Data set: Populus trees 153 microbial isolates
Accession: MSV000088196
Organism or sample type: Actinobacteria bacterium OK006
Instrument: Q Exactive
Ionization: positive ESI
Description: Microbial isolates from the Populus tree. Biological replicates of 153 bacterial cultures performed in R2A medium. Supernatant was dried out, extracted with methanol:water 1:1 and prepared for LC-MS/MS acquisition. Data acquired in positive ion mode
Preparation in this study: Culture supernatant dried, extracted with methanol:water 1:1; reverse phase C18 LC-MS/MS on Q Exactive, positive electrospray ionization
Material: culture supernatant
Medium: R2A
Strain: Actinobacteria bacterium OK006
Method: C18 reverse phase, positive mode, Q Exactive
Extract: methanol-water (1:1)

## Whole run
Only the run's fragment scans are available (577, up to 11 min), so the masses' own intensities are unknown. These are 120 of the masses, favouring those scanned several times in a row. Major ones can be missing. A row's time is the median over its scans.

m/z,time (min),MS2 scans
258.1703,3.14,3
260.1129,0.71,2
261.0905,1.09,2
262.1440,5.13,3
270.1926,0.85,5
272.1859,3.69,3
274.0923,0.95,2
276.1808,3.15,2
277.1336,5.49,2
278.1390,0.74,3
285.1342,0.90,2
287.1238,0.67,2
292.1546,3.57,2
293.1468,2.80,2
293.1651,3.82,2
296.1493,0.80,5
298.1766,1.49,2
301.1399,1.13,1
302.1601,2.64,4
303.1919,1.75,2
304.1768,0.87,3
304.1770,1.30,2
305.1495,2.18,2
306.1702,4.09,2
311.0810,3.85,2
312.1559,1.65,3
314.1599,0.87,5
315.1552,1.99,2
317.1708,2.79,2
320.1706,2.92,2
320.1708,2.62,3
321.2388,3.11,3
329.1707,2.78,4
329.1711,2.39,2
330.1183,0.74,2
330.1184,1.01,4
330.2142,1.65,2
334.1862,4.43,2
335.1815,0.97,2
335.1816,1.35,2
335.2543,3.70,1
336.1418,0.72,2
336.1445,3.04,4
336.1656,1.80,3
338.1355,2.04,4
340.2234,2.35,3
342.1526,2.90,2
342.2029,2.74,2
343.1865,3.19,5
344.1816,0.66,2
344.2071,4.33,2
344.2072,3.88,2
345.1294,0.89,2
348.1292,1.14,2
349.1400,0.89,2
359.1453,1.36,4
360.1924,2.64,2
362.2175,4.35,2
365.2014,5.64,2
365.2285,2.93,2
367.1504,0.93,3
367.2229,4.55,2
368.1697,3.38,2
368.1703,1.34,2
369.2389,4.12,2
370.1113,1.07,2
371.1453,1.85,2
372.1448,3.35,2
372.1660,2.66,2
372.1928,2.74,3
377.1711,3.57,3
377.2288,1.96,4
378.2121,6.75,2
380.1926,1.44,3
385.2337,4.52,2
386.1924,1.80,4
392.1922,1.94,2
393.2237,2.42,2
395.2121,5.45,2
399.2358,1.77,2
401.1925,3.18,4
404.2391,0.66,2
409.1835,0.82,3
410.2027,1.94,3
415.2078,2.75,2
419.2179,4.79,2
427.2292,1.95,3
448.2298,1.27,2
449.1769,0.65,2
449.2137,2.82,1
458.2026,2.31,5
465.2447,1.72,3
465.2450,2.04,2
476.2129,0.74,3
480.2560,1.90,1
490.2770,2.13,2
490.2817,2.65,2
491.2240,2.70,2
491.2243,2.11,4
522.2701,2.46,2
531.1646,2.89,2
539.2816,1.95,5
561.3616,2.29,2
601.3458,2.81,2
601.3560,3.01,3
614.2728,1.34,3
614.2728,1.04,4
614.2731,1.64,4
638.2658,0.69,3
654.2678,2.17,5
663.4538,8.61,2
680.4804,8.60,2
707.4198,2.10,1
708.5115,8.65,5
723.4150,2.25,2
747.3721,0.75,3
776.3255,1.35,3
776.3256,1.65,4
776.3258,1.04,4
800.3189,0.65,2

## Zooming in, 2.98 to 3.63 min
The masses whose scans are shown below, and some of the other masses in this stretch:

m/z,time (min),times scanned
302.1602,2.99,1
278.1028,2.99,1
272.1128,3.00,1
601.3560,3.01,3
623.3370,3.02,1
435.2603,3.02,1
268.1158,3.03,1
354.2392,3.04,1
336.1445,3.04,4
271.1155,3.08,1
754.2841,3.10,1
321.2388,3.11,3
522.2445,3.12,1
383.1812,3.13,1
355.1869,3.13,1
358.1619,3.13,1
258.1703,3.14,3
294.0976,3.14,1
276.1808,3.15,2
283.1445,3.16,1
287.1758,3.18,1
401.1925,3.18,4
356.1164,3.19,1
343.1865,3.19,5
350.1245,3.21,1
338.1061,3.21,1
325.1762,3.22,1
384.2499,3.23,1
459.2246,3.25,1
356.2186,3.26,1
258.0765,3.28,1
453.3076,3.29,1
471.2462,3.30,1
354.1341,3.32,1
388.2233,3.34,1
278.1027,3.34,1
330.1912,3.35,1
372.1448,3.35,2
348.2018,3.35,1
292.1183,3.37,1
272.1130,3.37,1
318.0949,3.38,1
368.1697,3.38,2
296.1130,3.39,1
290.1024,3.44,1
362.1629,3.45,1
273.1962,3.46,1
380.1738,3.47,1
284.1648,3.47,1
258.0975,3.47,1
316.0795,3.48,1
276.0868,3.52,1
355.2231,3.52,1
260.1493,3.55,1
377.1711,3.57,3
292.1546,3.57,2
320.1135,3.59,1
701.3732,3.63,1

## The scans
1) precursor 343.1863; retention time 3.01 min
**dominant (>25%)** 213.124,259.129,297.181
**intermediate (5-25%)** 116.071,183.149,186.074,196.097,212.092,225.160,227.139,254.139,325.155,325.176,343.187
Likely formula C16H26N2O6 ([M+H]+, ion C16H27N2O6+). Confidence 0.97.
Peak assignments: 116.071 C5H10NO2+; 183.149 C10H19N2O+; 196.097 C10H14NO3+; 212.092 C10H14NO4+; 213.124 C10H17N2O3+; 225.160 C12H21N2O2+; 227.139 C11H19N2O3+; 254.139 C13H20NO4+; 259.129 C11H19N2O5+; 297.181 C15H25N2O4+; 325.176 C16H25N2O5+; 343.187 C16H27N2O6+ precursor

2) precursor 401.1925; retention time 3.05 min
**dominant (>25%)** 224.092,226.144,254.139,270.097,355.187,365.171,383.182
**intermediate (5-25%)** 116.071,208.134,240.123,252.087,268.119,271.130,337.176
Likely formula C18H28N2O8 ([M+H]+, ion C18H29N2O8+). Confidence 0.93. Likely class: Carboxylic acids and derivatives.
Peak assignments: 116.071 C5H10NO2+; 208.134 C12H18NO2+; 224.092 C11H14NO4+; 226.144 C12H20NO3+; 240.123 C12H18NO4+; 252.087 C12H14NO5+; 254.139 C13H20NO4+; 268.119 C13H18NO5+; 270.097 C12H16NO6+; 271.130 C12H19N2O5+; 337.176 C17H25N2O5+; 355.187 C17H27N2O6+; 365.171 C18H25N2O6+; 383.182 C18H27N2O7+

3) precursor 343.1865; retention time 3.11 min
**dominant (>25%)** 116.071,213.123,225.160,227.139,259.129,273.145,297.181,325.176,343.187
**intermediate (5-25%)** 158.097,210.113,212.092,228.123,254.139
Likely formula C16H26N2O6 ([M+H]+, ion C16H27N2O6+). Confidence 0.96.
Peak assignments: 116.071 C5H10NO2+; 158.097 C11H12N+; 210.113 C11H16NO3+; 212.092 C10H14NO4+; 213.123 C10H17N2O3+; 225.160 C12H21N2O2+; 227.139 C11H19N2O3+; 228.123 C11H18NO4+; 254.139 C13H20NO4+; 259.129 C11H19N2O5+; 273.145 C12H21N2O5+; 297.181 C15H25N2O4+; 325.176 C16H25N2O5+; 343.187 C16H27N2O6+ precursor

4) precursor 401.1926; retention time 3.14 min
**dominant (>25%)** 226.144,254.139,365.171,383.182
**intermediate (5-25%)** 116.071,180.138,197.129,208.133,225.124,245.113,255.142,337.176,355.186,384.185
Likely formula C18H28N2O8 ([M+H]+, ion C18H29N2O8+). Confidence 0.96. Likely class: Carboxylic acids and derivatives.
Peak assignments: 116.071 C5H10NO2+; 180.138 C11H18NO+; 197.129 C10H17N2O2+; 208.133 C12H18NO2+; 225.124 C11H17N2O3+; 226.144 C12H20NO3+; 245.113 C10H17N2O5+; 254.139 C13H20NO4+; 337.176 C17H25N2O5+; 355.186 C17H27N2O6+; 365.171 C18H25N2O6+; 383.182 C18H27N2O7+

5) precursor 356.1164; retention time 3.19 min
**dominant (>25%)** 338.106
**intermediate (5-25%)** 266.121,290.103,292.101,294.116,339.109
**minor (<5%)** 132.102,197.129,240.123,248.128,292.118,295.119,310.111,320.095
Likely formula C16H21NO6S ([M+H]+, ion C16H22NO6S+). Confidence 0.94. Likely class: Carboxylic acids and derivatives.
Peak assignments: 266.121 C14H20NO2S+; 290.103 C15H16NO5+; 292.101 C15H18NO3S+; 294.116 C15H20NO3S+; 310.111 C15H20NO4S+; 338.106 C16H20NO5S+

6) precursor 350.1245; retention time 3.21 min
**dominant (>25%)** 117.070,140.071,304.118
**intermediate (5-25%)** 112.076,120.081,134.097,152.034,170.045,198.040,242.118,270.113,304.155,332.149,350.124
Ion formula C17H20NO7+; adduct and structure open. Confidence 0.99.
Peak assignments: 112.076 C6H10NO+; 117.070 C9H9+; 120.081 C8H10N+; 134.097 C9H12N+; 140.071 C7H10NO2+; 152.034 C7H6NO3+; 170.045 C7H8NO4+; 198.040 C8H8NO5+; 242.118 C15H16NO2+; 270.113 C16H16NO3+; 304.118 C16H18NO5+; 350.124 C17H20NO7+ precursor

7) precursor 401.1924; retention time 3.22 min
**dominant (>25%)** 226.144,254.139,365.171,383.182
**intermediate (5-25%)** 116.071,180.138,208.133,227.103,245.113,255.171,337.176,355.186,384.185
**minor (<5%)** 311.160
Likely formula C18H28N2O8 ([M+H]+, ion C18H29N2O8+). Confidence 0.96. Likely class: Carboxylic acids and derivatives.
Peak assignments: 116.071 C5H10NO2+; 180.138 C11H18NO+; 208.133 C12H18NO2+; 226.144 C12H20NO3+; 227.103 C10H15N2O4+; 245.113 C10H17N2O5+; 254.139 C13H20NO4+; 255.171 C13H23N2O3+; 311.160 C15H23N2O5+; 337.176 C17H25N2O5+; 355.186 C17H27N2O6+; 365.171 C18H25N2O6+; 383.182 C18H27N2O7+

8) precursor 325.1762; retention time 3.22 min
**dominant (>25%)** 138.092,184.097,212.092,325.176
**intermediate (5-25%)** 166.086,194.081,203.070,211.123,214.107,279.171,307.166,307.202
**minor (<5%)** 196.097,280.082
Ion formula probably C16H25N2O5+. Confidence 0.87.
Peak assignments: 138.092 C8H12NO+; 166.086 C9H12NO2+; 184.097 C9H14NO3+; 194.081 C10H12NO3+; 196.097 C10H14NO3+; 211.123 C14H15N2+; 212.092 C10H14NO4+; 214.107 C10H16NO4+; 279.171 C15H23N2O3+; 307.166 C16H23N2O4+; 325.176 C16H25N2O5+ precursor

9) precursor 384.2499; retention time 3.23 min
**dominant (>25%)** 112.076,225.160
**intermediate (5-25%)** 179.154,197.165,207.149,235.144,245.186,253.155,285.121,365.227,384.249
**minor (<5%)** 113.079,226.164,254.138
Likely formula C19H33N3O5 ([M+H]+, ion C19H34N3O5+). Confidence 0.98. Likely class: Carboxylic acids and derivatives.
Peak assignments: 112.076 C6H10NO+; 179.154 C11H19N2+; 197.165 C11H21N2O+; 207.149 C12H19N2O+; 225.160 C12H21N2O2+; 235.144 C13H19N2O2+; 245.186 C12H25N2O3+; 253.155 C13H21N2O3+; 384.249 C19H34N3O5+ precursor

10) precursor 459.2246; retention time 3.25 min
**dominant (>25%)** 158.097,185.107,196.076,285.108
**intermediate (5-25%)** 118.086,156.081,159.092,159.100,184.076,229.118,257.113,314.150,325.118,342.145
Likely formula C23H30N4O6 ([M+H]+, ion C23H31N4O6+). Confidence 1.00. Likely class: Carboxylic acids and derivatives.
Peak assignments: 118.086 C5H12NO2+; 156.081 C11H10N+; 158.097 C11H12N+; 159.092 C10H11N2+; 184.076 C12H10NO+; 185.107 C12H13N2+; 196.076 C13H10NO+; 229.118 C10H17N2O4+; 257.113 C11H17N2O5+; 285.108 C12H17N2O6+; 314.150 C17H20N3O3+; 325.118 C18H17N2O4+; 342.145 C18H20N3O4+

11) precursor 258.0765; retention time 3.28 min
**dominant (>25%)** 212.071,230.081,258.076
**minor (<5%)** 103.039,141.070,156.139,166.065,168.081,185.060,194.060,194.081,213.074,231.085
Likely formula C14H11NO4 ([M+H]+, ion C14H12NO4+). Confidence 1.00.
Peak assignments: 103.039 C4H7O3+; 166.065 C12H8N+; 168.081 C12H10N+; 185.060 C12H9O2+; 194.060 C13H8NO+; 212.071 C13H10NO2+; 230.081 C13H12NO3+; 258.076 C14H12NO4+ precursor

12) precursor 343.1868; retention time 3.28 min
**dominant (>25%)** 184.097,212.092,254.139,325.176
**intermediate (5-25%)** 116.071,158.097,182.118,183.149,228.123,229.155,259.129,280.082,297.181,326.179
Likely formula C16H26N2O6 ([M+H]+, ion C16H27N2O6+). Confidence 0.96.
Peak assignments: 116.071 C5H10NO2+; 158.097 C11H12N+; 182.118 C10H16NO2+; 183.149 C10H19N2O+; 184.097 C9H14NO3+; 212.092 C10H14NO4+; 228.123 C11H18NO4+; 229.155 C11H21N2O3+; 254.139 C13H20NO4+; 259.129 C11H19N2O5+; 297.181 C15H25N2O4+; 325.176 C16H25N2O5+
Possible structures for C16H26N2O6 [M+H]+ (probability): CCC(C)C(NC(=O)C1CCCN1C(=O)CCCC(=O)O)C(=O)O (in silico) (7%); CC(C)CC(NC(=O)C1CCCN1C(=O)CCCC(=O)O)C(=O)O (in silico) (5%); something else (88%)

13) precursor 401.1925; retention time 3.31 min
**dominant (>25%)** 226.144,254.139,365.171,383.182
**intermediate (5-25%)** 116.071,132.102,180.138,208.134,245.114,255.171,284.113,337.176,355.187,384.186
Likely formula C18H28N2O8 ([M+H]+, ion C18H29N2O8+). Confidence 0.94. Likely class: Carboxylic acids and derivatives.
Peak assignments: 116.071 C5H10NO2+; 132.102 C6H14NO2+; 180.138 C11H18NO+; 208.134 C12H18NO2+; 226.144 C12H20NO3+; 245.114 C10H17N2O5+; 254.139 C13H20NO4+; 255.171 C13H23N2O3+; 284.113 C13H18NO6+; 337.176 C17H25N2O5+; 355.187 C17H27N2O6+; 365.171 C18H25N2O6+; 383.182 C18H27N2O7+

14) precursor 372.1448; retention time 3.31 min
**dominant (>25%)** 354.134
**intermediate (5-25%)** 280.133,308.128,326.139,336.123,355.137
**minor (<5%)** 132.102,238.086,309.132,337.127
Likely formula C20H21NO6 ([M+H]+, ion C20H22NO6+). Confidence 0.97.
Peak assignments: 238.086 C15H12NO2+; 280.133 C18H18NO2+; 308.128 C19H18NO3+; 326.139 C19H20NO4+; 336.123 C20H18NO4+; 354.134 C20H20NO5+

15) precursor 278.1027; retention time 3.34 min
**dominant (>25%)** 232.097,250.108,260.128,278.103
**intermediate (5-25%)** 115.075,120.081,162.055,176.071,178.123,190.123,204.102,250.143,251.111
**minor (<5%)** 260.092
Ion formula C14H16NO5+; adduct and structure open. Confidence 0.99. Likely class: Carboxylic acids and derivatives.
Peak assignments: 115.075 C6H11O2+; 120.081 C8H10N+; 162.055 C9H8NO2+; 176.071 C10H10NO2+; 178.123 C11H16NO+; 190.123 C12H16NO+; 204.102 C12H14NO2+; 232.097 C13H14NO3+; 250.108 C13H16NO4+; 260.092 C14H14NO4+; 278.103 C14H16NO5+ precursor

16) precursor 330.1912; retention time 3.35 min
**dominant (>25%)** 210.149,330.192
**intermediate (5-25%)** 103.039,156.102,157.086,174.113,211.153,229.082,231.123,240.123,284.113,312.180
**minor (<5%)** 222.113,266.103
Ion formula C16H28NO6+; adduct and structure open. Confidence 0.99.
Peak assignments: 103.039 C4H7O3+; 156.102 C8H14NO2+; 157.086 C8H13O3+; 174.113 C8H16NO3+; 210.149 C12H20NO2+; 231.123 C11H19O5+; 240.123 C12H18NO4+; 312.180 C16H26NO5+; 330.192 C16H28NO6+ precursor

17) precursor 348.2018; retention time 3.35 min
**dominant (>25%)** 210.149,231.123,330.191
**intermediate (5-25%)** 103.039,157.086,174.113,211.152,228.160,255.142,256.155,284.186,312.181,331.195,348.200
Likely formula C16H29NO7 ([M+H]+, ion C16H30NO7+). Confidence 0.99. Likely class: Carboxylic acids and derivatives.
Peak assignments: 103.039 C4H7O3+; 157.086 C8H13O3+; 174.113 C8H16NO3+; 210.149 C12H20NO2+; 228.160 C12H22NO3+; 231.123 C11H19O5+; 256.155 C13H22NO4+; 284.186 C15H26NO4+; 312.181 C16H26NO5+; 330.191 C16H28NO6+; 348.200 C16H30NO7+ precursor

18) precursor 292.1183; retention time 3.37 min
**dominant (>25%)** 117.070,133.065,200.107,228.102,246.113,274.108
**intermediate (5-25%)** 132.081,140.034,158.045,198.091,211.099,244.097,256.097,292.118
Likely formula C15H17NO5 ([M+H]+, ion C15H18NO5+). Confidence 0.71.
Peak assignments: 117.070 C9H9+; 132.081 C9H10N+; 133.065 C9H9O+; 140.034 C6H6NO3+; 158.045 C6H8NO4+; 198.091 C13H12NO+; 200.107 C13H14NO+; 211.099 C14H13NO+•; 228.102 C14H14NO2+; 244.097 C14H14NO3+; 246.113 C14H16NO3+; 256.097 C15H14NO3+; 274.108 C15H16NO4+; 292.118 C15H18NO5+ precursor

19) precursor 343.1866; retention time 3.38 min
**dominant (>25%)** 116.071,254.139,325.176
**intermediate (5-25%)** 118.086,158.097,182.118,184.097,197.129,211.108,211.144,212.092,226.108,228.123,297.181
Likely formula C16H26N2O6 ([M+H]+, ion C16H27N2O6+). Confidence 1.00. Likely class: Carboxylic acids and derivatives.
Peak assignments: 116.071 C5H10NO2+; 118.086 C5H12NO2+; 158.097 C11H12N+; 182.118 C10H16NO2+; 184.097 C9H14NO3+; 197.129 C10H17N2O2+; 211.108 C10H15N2O3+; 211.144 C11H19N2O2+; 212.092 C10H14NO4+; 226.108 C11H16NO4+; 228.123 C11H18NO4+; 254.139 C13H20NO4+; 297.181 C15H25N2O4+; 325.176 C16H25N2O5+

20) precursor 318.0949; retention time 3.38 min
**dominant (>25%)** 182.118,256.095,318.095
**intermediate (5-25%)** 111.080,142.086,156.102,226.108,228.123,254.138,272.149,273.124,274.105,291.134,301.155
Ion formula probably C14H17NNaO6+. Confidence 0.58.
Peak assignments: 111.080 C7H11O+; 142.086 C7H12NO2+; 156.102 C8H14NO2+; 182.118 C10H16NO2+; 226.108 C11H16NO4+; 256.095 C13H15NNaO3+; 274.105 C13H17NNaO4+; 318.095 C14H17NNaO6+ precursor

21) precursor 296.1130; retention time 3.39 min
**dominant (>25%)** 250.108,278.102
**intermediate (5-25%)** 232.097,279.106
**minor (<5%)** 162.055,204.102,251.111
Likely formula C14H17NO6 ([M+H]+, ion C14H18NO6+). Confidence 0.94.
Peak assignments: 232.097 C13H14NO3+; 250.108 C13H16NO4+; 278.102 C14H16NO5+

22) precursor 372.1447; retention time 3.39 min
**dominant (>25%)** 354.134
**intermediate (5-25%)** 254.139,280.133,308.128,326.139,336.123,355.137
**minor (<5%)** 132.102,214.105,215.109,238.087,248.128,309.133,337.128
Likely formula C20H21NO6 ([M+H]+, ion C20H22NO6+). Confidence 0.97.
Peak assignments: 132.102 C6H14NO2+; 238.087 C15H12NO2+; 280.133 C18H18NO2+; 308.128 C19H18NO3+; 326.139 C19H20NO4+; 336.123 C20H18NO4+; 354.134 C20H20NO5+

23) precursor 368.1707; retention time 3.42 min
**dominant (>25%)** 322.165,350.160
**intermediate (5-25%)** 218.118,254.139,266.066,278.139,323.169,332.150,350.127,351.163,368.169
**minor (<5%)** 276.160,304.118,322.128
Likely formula C18H25NO7 ([M+H]+, ion C18H26NO7+). Confidence 0.86.
Peak assignments: 218.118 C13H16NO2+; 254.139 C13H20NO4+; 266.066 C12H12NO6+; 276.160 C16H22NO3+; 278.139 C15H20NO4+; 304.118 C16H18NO5+; 322.128 C16H20NO6+; 322.165 C17H24NO5+; 332.150 C18H22NO5+; 350.160 C18H24NO6+; 368.169 C18H26NO7+ precursor

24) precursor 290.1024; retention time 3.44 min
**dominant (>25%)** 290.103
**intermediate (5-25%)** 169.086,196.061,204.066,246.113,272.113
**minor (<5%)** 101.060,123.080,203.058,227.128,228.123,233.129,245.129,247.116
Ion formula probably C15H16NO5+. Confidence 0.63.
Peak assignments: 101.060 C5H9O2+; 123.080 C8H11O+; 169.086 C9H13O3+; 196.061 C9H10NO4+; 203.058 C11H9NO3+•; 204.066 C11H10NO3+; 246.113 C14H16NO3+; 290.103 C15H16NO5+ precursor

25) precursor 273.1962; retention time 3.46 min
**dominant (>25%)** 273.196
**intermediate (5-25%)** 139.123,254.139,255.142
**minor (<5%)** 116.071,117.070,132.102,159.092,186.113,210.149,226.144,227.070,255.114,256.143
Low-mass fragments fit 159.092 C10H11N2+, 139.123 C8H15N2+.

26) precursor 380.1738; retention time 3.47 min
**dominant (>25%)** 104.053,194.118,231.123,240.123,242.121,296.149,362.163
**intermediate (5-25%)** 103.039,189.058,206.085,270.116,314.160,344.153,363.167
Likely formula C16H29NO7S ([M+H]+, ion C16H30NO7S+). Confidence 0.99. Likely class: Carboxylic acids and derivatives.
Peak assignments: 103.039 C4H7O3+; 104.053 C4H10NS+; 189.058 C8H13O3S+; 194.118 C11H16NO2+; 206.085 C8H16NO3S+; 231.123 C11H19O5+; 240.123 C12H18NO4+; 242.121 C12H20NO2S+; 270.116 C13H20NO3S+; 296.149 C15H22NO5+; 314.160 C15H24NO6+; 344.153 C16H26NO5S+; 362.163 C16H28NO6S+

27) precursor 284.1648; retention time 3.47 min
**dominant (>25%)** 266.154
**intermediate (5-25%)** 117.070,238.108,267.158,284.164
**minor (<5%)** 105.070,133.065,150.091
Likely formula C18H21NO2 ([M+H]+, ion C18H22NO2+). Confidence 0.91.
Peak assignments: 117.070 C9H9+; 266.154 C18H20NO+; 284.164 C18H22NO2+ precursor
Possible structures for C18H21NO2 [M+H]+ (probability): CC(NC=CCc1ccccc1)C(O)c1ccc(O)cc1 (in silico) (8%); CC(NC(C)C(O)c1ccccc1)C(=O)c1ccccc1 (in silico) (3%); something else (89%)

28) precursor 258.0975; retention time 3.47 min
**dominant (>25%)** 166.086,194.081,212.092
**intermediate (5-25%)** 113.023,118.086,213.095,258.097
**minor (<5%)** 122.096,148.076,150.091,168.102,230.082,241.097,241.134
Ion formula C11H16NO6+; adduct and structure open. Confidence 1.00. Likely class: Carboxylic acids and derivatives.
Peak assignments: 113.023 C5H5O3+; 118.086 C5H12NO2+; 148.076 C9H10NO+; 166.086 C9H12NO2+; 168.102 C9H14NO2+; 194.081 C10H12NO3+; 212.092 C10H14NO4+; 258.097 C11H16NO6+ precursor

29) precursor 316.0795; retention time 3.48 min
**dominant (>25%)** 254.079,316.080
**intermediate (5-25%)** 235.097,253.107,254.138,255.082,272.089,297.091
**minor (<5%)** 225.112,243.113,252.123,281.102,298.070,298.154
Ion formula probably C14H15NNaO6+. Confidence 0.81.
Peak assignments: 235.097 C13H15O4+; 254.079 C13H13NNaO3+; 272.089 C13H15NNaO4+; 316.080 C14H15NNaO6+ precursor

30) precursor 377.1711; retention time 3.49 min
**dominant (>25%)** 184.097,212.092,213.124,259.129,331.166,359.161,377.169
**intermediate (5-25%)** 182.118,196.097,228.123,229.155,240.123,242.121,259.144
Likely formula C19H24N2O6 ([M+H]+, ion C19H25N2O6+). Confidence 0.91. Likely class: Carboxylic acids and derivatives.
Peak assignments: 182.118 C10H16NO2+; 184.097 C9H14NO3+; 196.097 C10H14NO3+; 212.092 C10H14NO4+; 213.124 C10H17N2O3+; 228.123 C11H18NO4+; 229.155 C11H21N2O3+; 240.123 C12H18NO4+; 259.129 C11H19N2O5+; 259.144 C15H19N2O2+; 331.166 C18H23N2O4+; 359.161 C19H23N2O5+; 377.169 C19H25N2O6+ precursor

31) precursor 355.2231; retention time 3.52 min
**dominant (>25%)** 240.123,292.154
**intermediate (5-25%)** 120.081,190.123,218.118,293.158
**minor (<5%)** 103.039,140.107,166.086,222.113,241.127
Candidate ion formulas, none certain: C18H31N2O5+ 0.78. The first would be C18H30N2O5 as [M+H]+. Assuming C18H31N2O5+: fragments: 292.154 C16H22NO4+, 240.123 C12H18NO4+, 222.113 C12H16NO3+, 190.123 C12H16NO+, 120.081 C8H10N+.

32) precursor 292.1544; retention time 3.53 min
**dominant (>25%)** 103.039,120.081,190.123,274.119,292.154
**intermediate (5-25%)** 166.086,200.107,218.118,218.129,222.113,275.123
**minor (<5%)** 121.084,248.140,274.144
Likely formula C16H21NO4 ([M+H]+, ion C16H22NO4+). Confidence 0.74. Likely class: Carboxylic acids and derivatives.
Peak assignments: 103.039 C4H7O3+; 120.081 C8H10N+; 166.086 C9H12NO2+; 190.123 C12H16NO+; 200.107 C13H14NO+; 218.118 C13H16NO2+; 222.113 C12H16NO3+; 292.154 C16H22NO4+ precursor

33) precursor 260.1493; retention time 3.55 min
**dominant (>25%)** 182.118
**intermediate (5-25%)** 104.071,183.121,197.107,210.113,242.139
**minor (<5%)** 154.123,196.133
Likely formula C12H21NO5 ([M+H]+, ion C12H22NO5+). Confidence 0.99. Likely class: Carboxylic acids and derivatives.
Peak assignments: 104.071 C4H10NO2+; 154.123 C9H16NO+; 182.118 C10H16NO2+; 210.113 C11H16NO3+; 242.139 C12H20NO4+

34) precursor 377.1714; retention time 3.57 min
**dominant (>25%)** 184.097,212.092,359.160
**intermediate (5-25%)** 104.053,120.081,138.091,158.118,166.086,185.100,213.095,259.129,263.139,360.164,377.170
Likely formula C19H24N2O6 ([M+H]+, ion C19H25N2O6+). Confidence 0.99. Likely class: Carboxylic acids and derivatives.
Peak assignments: 120.081 C8H10N+; 138.091 C8H12NO+; 158.118 C8H16NO2+; 166.086 C9H12NO2+; 184.097 C9H14NO3+; 212.092 C10H14NO4+; 259.129 C11H19N2O5+; 263.139 C14H19N2O3+; 359.160 C19H23N2O5+; 377.170 C19H25N2O6+ precursor
Possible structures for C19H24N2O6 [M+H]+ (probability): O=C(O)CCCC(=O)N1CCCC1C(=O)NC(Cc1ccccc1)C(=O)O (in silico) (16%); something else (84%)

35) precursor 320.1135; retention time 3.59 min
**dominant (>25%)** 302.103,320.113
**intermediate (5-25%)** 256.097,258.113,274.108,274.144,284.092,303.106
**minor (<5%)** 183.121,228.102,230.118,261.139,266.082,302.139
Likely formula C16H17NO6 ([M+H]+, ion C16H18NO6+). Confidence 0.86.
Peak assignments: 228.102 C14H14NO2+; 256.097 C15H14NO3+; 258.113 C15H16NO3+; 274.108 C15H16NO4+; 284.092 C16H14NO4+; 302.103 C16H16NO5+; 320.113 C16H18NO6+ precursor

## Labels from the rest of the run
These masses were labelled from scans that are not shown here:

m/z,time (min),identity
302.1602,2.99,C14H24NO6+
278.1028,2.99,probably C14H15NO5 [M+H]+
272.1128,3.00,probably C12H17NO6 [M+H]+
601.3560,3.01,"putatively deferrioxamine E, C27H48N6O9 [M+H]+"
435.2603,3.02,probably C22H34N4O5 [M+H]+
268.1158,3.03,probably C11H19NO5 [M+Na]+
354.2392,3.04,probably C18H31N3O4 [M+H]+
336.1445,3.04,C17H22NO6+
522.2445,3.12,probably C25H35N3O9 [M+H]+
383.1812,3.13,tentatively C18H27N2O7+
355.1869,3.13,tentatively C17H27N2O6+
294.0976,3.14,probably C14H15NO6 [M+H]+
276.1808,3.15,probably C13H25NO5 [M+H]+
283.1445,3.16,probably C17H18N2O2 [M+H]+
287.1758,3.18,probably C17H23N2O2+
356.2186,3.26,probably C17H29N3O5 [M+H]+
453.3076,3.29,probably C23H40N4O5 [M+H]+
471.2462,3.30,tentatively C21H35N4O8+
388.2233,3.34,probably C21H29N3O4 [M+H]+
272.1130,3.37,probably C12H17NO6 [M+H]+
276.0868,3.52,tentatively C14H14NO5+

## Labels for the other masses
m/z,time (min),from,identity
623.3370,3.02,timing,probably [M+Na]+ of the molecule that gives 601.3560 (putatively deferrioxamine E)
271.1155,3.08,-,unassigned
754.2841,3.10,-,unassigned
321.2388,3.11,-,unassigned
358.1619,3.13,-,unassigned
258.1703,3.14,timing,probably [M+H-H2O]+ of the molecule that gives 276.1808 (C13H25NO5)
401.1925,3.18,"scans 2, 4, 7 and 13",probably C18H28N2O8 [M+H]+
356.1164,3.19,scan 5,probably C16H21NO6S [M+H]+
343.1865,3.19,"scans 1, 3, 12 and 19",probably C16H26N2O6 [M+H]+
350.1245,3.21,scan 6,C17H20NO7+
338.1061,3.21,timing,probably [M+H-H2O]+ of the molecule that gives 356.1164 (C16H21NO6S)
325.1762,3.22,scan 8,tentatively C16H25N2O5+
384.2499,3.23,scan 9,probably C19H33N3O5 [M+H]+
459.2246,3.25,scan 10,probably C23H30N4O6 [M+H]+
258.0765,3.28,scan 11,probably C14H11NO4 [M+H]+
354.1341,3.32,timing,probably [M+H-H2O]+ of the molecule that gives 372.1448 (C20H21NO6)
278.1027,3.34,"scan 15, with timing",probably [M+H-H2O]+ of the molecule that gives 296.1130 (C14H17NO6)
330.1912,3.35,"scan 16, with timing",probably [M+H-H2O]+ of the molecule that gives 348.2018 (C16H29NO7)
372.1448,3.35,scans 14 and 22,probably C20H21NO6 [M+H]+
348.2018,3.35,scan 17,probably C16H29NO7 [M+H]+
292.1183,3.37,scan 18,probably C15H17NO5 [M+H]+
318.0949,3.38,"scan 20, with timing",probably [M+Na]+ of the molecule that gives 296.1130 (C14H17NO6)
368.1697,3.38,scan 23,probably C18H25NO7 [M+H]+
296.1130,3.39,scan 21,probably C14H17NO6 [M+H]+
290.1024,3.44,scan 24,tentatively C15H16NO5+
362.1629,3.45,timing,probably [M+H-H2O]+ of the molecule that gives 380.1738 (C16H29NO7S)
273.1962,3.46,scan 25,unassigned
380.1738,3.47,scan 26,probably C16H29NO7S [M+H]+
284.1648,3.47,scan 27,probably C18H21NO2 [M+H]+
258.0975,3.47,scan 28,C11H16NO6+
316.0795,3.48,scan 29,tentatively C14H15NNaO6+
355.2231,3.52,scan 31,unassigned
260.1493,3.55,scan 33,probably C12H21NO5 [M+H]+
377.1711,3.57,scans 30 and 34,probably C19H24N2O6 [M+H]+
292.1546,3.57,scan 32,probably C16H21NO4 [M+H]+
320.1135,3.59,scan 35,probably C16H17NO6 [M+H]+
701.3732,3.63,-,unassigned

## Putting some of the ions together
- At 3.01 min, 2 masses probably come from one molecule, putatively deferrioxamine E (C27H48N6O9): 601.3560 [M+H]+ and 623.3370 [M+Na]+.
- At 3.15 min, 2 masses probably come from one molecule, C13H25NO5: 276.1808 [M+H]+ and 258.1703 [M+H-H2O]+.
- At 3.19 min, 2 masses probably come from one molecule, C16H21NO6S: 356.1164 [M+H]+ and 338.1061 [M+H-H2O]+.
- At 3.35 min, 2 masses probably come from one molecule, C20H21NO6: 372.1448 [M+H]+ and 354.1341 [M+H-H2O]+.
- At 3.35 min, 2 masses probably come from one molecule, C16H29NO7: 348.2018 [M+H]+ and 330.1912 [M+H-H2O]+.
- At 3.39 min, 3 masses probably come from one molecule, C14H17NO6: 296.1130 [M+H]+, 318.0949 [M+Na]+ and 278.1027 [M+H-H2O]+.
- At 3.47 min, 2 masses probably come from one molecule, C16H29NO7S: 380.1738 [M+H]+ and 362.1629 [M+H-H2O]+.